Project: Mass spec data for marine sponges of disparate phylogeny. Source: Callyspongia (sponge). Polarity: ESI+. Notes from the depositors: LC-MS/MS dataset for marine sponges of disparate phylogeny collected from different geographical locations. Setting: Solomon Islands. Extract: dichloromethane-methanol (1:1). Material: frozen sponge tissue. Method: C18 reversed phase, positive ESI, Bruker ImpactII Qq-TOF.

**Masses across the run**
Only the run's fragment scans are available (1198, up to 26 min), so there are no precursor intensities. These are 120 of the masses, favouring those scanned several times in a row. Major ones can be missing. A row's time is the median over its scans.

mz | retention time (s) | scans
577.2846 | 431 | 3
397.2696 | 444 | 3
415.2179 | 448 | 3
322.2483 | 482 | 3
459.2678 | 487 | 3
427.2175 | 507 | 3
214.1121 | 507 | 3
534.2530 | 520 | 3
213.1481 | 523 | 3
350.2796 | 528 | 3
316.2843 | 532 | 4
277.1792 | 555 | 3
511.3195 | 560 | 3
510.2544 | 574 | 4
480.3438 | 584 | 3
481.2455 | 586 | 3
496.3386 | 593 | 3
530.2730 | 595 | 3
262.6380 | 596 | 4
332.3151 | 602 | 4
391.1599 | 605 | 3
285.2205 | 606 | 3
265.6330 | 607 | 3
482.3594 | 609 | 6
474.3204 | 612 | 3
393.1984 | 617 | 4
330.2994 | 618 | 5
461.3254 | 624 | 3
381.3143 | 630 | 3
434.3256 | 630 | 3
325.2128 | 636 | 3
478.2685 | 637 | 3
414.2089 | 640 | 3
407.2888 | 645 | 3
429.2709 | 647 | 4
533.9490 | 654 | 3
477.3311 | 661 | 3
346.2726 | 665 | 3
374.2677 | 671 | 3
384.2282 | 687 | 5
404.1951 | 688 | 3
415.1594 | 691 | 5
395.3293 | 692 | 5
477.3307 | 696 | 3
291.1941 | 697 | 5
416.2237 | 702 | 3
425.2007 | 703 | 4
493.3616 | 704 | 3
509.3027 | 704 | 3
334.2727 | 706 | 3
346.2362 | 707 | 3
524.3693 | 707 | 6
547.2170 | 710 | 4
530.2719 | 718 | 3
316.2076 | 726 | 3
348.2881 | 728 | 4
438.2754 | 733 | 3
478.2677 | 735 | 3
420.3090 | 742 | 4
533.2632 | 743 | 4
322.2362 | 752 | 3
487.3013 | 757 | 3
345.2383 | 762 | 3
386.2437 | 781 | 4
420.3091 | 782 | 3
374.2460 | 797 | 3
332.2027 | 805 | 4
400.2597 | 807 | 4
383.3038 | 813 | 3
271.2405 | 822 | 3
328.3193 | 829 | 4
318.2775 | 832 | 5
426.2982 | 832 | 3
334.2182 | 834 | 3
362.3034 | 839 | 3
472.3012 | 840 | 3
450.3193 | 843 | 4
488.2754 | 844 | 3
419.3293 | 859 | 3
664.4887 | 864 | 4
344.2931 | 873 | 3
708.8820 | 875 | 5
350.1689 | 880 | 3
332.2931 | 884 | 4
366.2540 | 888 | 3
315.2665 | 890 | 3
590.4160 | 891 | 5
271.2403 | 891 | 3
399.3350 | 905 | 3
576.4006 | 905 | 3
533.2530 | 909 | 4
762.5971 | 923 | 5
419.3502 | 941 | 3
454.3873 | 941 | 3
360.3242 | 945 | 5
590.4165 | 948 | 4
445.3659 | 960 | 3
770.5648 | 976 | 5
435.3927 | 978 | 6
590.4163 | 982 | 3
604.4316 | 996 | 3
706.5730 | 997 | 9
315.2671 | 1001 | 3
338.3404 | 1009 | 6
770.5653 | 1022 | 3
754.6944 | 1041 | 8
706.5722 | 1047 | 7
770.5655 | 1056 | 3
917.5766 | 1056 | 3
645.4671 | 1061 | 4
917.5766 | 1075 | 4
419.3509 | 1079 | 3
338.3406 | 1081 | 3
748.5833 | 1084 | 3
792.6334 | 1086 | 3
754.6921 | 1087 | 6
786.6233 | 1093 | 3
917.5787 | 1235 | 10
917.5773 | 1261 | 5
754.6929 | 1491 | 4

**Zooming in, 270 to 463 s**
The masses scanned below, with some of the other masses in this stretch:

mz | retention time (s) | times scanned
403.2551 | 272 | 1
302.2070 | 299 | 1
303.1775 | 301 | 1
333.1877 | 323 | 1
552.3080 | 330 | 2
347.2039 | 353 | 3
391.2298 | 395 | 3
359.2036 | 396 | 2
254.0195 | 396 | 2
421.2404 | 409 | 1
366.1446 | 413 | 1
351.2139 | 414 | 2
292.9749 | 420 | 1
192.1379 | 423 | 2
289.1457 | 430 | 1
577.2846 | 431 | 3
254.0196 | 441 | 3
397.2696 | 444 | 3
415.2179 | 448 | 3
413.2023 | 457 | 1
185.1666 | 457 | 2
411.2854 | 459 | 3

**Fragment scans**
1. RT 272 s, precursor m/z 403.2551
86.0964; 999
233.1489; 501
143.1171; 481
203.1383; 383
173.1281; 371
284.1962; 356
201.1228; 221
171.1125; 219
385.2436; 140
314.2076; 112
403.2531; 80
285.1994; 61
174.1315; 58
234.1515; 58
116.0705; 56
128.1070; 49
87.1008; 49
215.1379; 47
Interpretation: Ion C18H35N4O6+, likely [M+H]+ of C18H34N4O6; structure open. Confidence 0.92. Class: Polypeptides.
Peak assignments:
- 403.2531 = precursor
- 385.2436 = C18H33N4O5+
- 284.1962 = C14H26N3O3+
- 233.1489 = C10H21N2O4+
- 215.1379 = C10H19N2O3+
- 203.1383 = C9H19N2O3+
- 201.1228 = C9H17N2O3+
- 173.1281 = C8H17N2O2+
- 171.1125 = C8H15N2O2+
- 143.1171 = C7H15N2O+
- 128.1070 = C7H14NO+
- 116.0705 = C5H10NO2+
- 86.0964 = C5H12N+

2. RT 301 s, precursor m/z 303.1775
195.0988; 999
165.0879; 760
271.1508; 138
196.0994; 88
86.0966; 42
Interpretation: Composition C11H23N6O4+; not identified further. Confidence 0.90.
Peak assignments:
- 271.1508 = C10H19N6O3+
- 195.0988 = C9H13N3O2+•
- 165.0879 = C6H9N6+
- 86.0966 = C5H12N+

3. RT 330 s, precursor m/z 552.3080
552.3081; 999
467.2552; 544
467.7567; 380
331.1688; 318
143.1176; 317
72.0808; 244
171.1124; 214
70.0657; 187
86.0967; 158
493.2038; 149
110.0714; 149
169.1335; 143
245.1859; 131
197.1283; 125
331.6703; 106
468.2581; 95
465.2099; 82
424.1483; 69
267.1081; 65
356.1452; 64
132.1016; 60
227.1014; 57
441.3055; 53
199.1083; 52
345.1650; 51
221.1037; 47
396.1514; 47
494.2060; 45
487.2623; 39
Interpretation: Low-mass fragments fit 169.1335 C9H17N2O+, 143.1176 C7H15N2O+, 86.0967 C5H12N+, 72.0808 C4H10N+, 70.0657 C4H8N+.

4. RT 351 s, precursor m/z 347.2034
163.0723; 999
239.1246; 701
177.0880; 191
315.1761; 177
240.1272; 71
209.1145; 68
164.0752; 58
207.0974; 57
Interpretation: Tentatively COCNc1nc(N(COC)COC)nc(N(COC)COC)n1 (C13H26N6O5, [M+H]+). Confidence 0.69. Class: Triazines.
Candidates for C13H26N6O5 [M+H]+, with the chance of each:
- COCNc1nc(N(COC)COC)nc(N(COC)COC)n1 (0.69)
- not listed (0.31)
Peak assignments:
- 315.1761 = C12H23N6O4+
- 239.1246 = C11H17N3O3+•
- 207.0974 = C7H15N2O5+
- 177.0880 = C7H9N6+
- 163.0723 = C6H7N6+

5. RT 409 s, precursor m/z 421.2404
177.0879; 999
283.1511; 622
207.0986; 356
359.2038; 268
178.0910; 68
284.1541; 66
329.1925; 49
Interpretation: Likely COCOCN(COC)c1nc(N(COC)COC)nc(N(COC)COC)n1 (C16H32N6O7, [M+H]+). Confidence 0.75. Class: Organonitrogen compounds.
Candidates for C16H32N6O7 [M+H]+, with the chance of each:
- COCOCN(COC)c1nc(N(COC)COC)nc(N(COC)COC)n1 (0.75)
- not listed (0.25)
Peak assignments:
- 359.2038 = C14H27N6O5+
- 329.1925 = C13H25N6O4+
- 283.1511 = C13H21N3O4+•
- 207.0986 = C8H11N6O+
- 177.0879 = C7H9N6+

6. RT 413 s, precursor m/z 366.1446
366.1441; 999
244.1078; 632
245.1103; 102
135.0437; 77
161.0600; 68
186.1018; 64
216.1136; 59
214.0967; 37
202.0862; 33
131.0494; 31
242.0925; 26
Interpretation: Tentatively Leucettamine A, Cn1c(Cc2ccc3c(c2)OCO3)c(Cc2ccc3c(c2)OCO3)[nH]c1=N (C20H19N3O4, [M+H]+). Confidence 0.68.
Candidates for C20H19N3O4 [M+H]+, with the chance of each:
- Leucettamine A, Cn1c(Cc2ccc3c(c2)OCO3)c(Cc2ccc3c(c2)OCO3)[nH]c1=N (0.68)
- not listed (0.32)
Peak assignments:
- 366.1441 = precursor
- 244.1078 = C13H14N3O2+
- 242.0925 = C13H12N3O2+
- 214.0967 = C12H12N3O+
- 202.0862 = C12H12NO2+
- 186.1018 = C11H12N3+
- 161.0600 = C10H9O2+
- 135.0437 = C8H7O2+
- 131.0494 = C9H7O+

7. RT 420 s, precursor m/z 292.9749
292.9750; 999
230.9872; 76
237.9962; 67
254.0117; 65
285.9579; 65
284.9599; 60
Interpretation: Reads as inorganic or metal-containing ion. Confidence 0.65.

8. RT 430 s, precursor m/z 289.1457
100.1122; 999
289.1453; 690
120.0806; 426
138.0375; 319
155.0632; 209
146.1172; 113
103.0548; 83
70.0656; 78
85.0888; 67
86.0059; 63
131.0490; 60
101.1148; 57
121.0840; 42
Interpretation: Low-mass fragments fit 120.0806 C8H10N+, 103.0548 C8H7+, 70.0656 C4H8N+.

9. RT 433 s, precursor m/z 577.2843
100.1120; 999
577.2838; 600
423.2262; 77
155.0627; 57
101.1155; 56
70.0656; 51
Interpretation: Ion C32H41N4O4S+, likely [M+H]+ of C32H40N4O4S; structure open. Confidence 0.76.
Candidates for C32H40N4O4S [M+H]+, with the chance of each:
- CC(C)C(C(=O)OC(Cc1ccccc1)C(=O)NC(Cc1ccccc1)C(=O)N1CCCC1c1nccs1)N(C)C (in silico) (0.14)
- not listed (0.86)
Peak assignments:
- 577.2838 = precursor
- 423.2262 = C25H31N2O4+
- 155.0627 = C7H11N2S+
- 100.1120 = C6H14N+
- 70.0656 = C4H8N+

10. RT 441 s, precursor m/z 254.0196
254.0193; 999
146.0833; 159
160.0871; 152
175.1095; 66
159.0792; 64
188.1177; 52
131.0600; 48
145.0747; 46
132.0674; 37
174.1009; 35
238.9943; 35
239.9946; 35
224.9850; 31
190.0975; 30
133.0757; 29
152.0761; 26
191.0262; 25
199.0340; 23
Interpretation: Unknown.

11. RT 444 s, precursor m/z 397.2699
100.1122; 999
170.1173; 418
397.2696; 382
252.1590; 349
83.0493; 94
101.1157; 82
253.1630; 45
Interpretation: Ranked ion formulas (unconfirmed): C21H37N2O5+ 0.09. Low-mass fragments fit 170.1173 C9H16NO2+, 100.1122 C6H14N+, 83.0493 C5H7O+.

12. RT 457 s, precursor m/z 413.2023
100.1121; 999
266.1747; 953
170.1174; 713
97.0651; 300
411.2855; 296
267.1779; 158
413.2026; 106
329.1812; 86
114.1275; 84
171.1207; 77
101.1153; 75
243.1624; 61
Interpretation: Low-mass fragments fit 170.1174 C9H16NO2+, 114.1275 C7H16N+, 100.1121 C6H14N+, 97.0651 C6H9O+.

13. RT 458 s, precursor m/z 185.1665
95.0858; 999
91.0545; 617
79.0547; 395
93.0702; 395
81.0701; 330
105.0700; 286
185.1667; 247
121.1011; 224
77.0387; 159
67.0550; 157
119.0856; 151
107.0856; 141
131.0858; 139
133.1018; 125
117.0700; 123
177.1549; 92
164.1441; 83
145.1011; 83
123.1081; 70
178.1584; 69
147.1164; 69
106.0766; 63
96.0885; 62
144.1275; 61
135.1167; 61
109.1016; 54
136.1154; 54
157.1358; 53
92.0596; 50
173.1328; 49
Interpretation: Low-mass fragments fit 109.1016 C8H13+, 95.0858 C7H11+, 81.0701 C6H9+.

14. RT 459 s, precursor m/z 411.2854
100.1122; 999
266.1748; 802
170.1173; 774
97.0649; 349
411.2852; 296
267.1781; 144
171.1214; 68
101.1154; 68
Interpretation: Best ion formula, uncertain: C22H39N2O5+. Confidence 0.66.
Peak assignments:
- 411.2852 = precursor
- 266.1748 = C15H24NO3+
- 170.1173 = C9H16NO2+
- 100.1122 = C6H14N+
- 97.0649 = C6H9O+

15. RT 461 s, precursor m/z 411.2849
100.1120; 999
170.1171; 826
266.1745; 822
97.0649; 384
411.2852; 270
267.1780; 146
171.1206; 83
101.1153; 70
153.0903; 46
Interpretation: Best ion formula, uncertain: C22H39N2O5+. Confidence 0.66.
Peak assignments:
- 411.2852 = precursor
- 266.1745 = C15H24NO3+
- 170.1171 = C9H16NO2+
- 153.0903 = C9H13O2+
- 100.1120 = C6H14N+
- 97.0649 = C6H9O+

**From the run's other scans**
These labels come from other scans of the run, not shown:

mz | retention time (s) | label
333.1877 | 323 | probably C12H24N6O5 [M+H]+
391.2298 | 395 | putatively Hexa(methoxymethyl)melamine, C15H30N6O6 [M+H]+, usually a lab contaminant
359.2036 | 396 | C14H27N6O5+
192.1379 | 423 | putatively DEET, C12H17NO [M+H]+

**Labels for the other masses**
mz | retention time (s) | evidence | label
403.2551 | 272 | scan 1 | probably C18H34N4O6 [M+H]+
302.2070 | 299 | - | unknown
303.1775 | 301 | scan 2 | C11H23N6O4+
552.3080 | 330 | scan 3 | unknown
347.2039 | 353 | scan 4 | tentatively COCNc1nc(N(COC)COC)nc(N(COC)COC)n1, C13H26N6O5 [M+H]+, usually a lab contaminant
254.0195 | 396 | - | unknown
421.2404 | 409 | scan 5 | likely COCOCN(COC)c1nc(N(COC)COC)nc(N(COC)COC)n1, C16H32N6O7 [M+H]+, usually a lab contaminant
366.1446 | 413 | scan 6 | tentatively Leucettamine A, C20H19N3O4 [M+H]+
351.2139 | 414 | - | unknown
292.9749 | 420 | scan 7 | probably an inorganic or metal-containing ion
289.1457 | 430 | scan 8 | unknown
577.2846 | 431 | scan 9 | probably C32H40N4O4S [M+H]+
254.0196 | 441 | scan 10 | unknown
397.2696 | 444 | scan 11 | unknown
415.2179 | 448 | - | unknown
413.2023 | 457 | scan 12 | unknown
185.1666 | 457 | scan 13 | unknown
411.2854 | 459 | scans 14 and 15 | tentatively C22H39N2O5+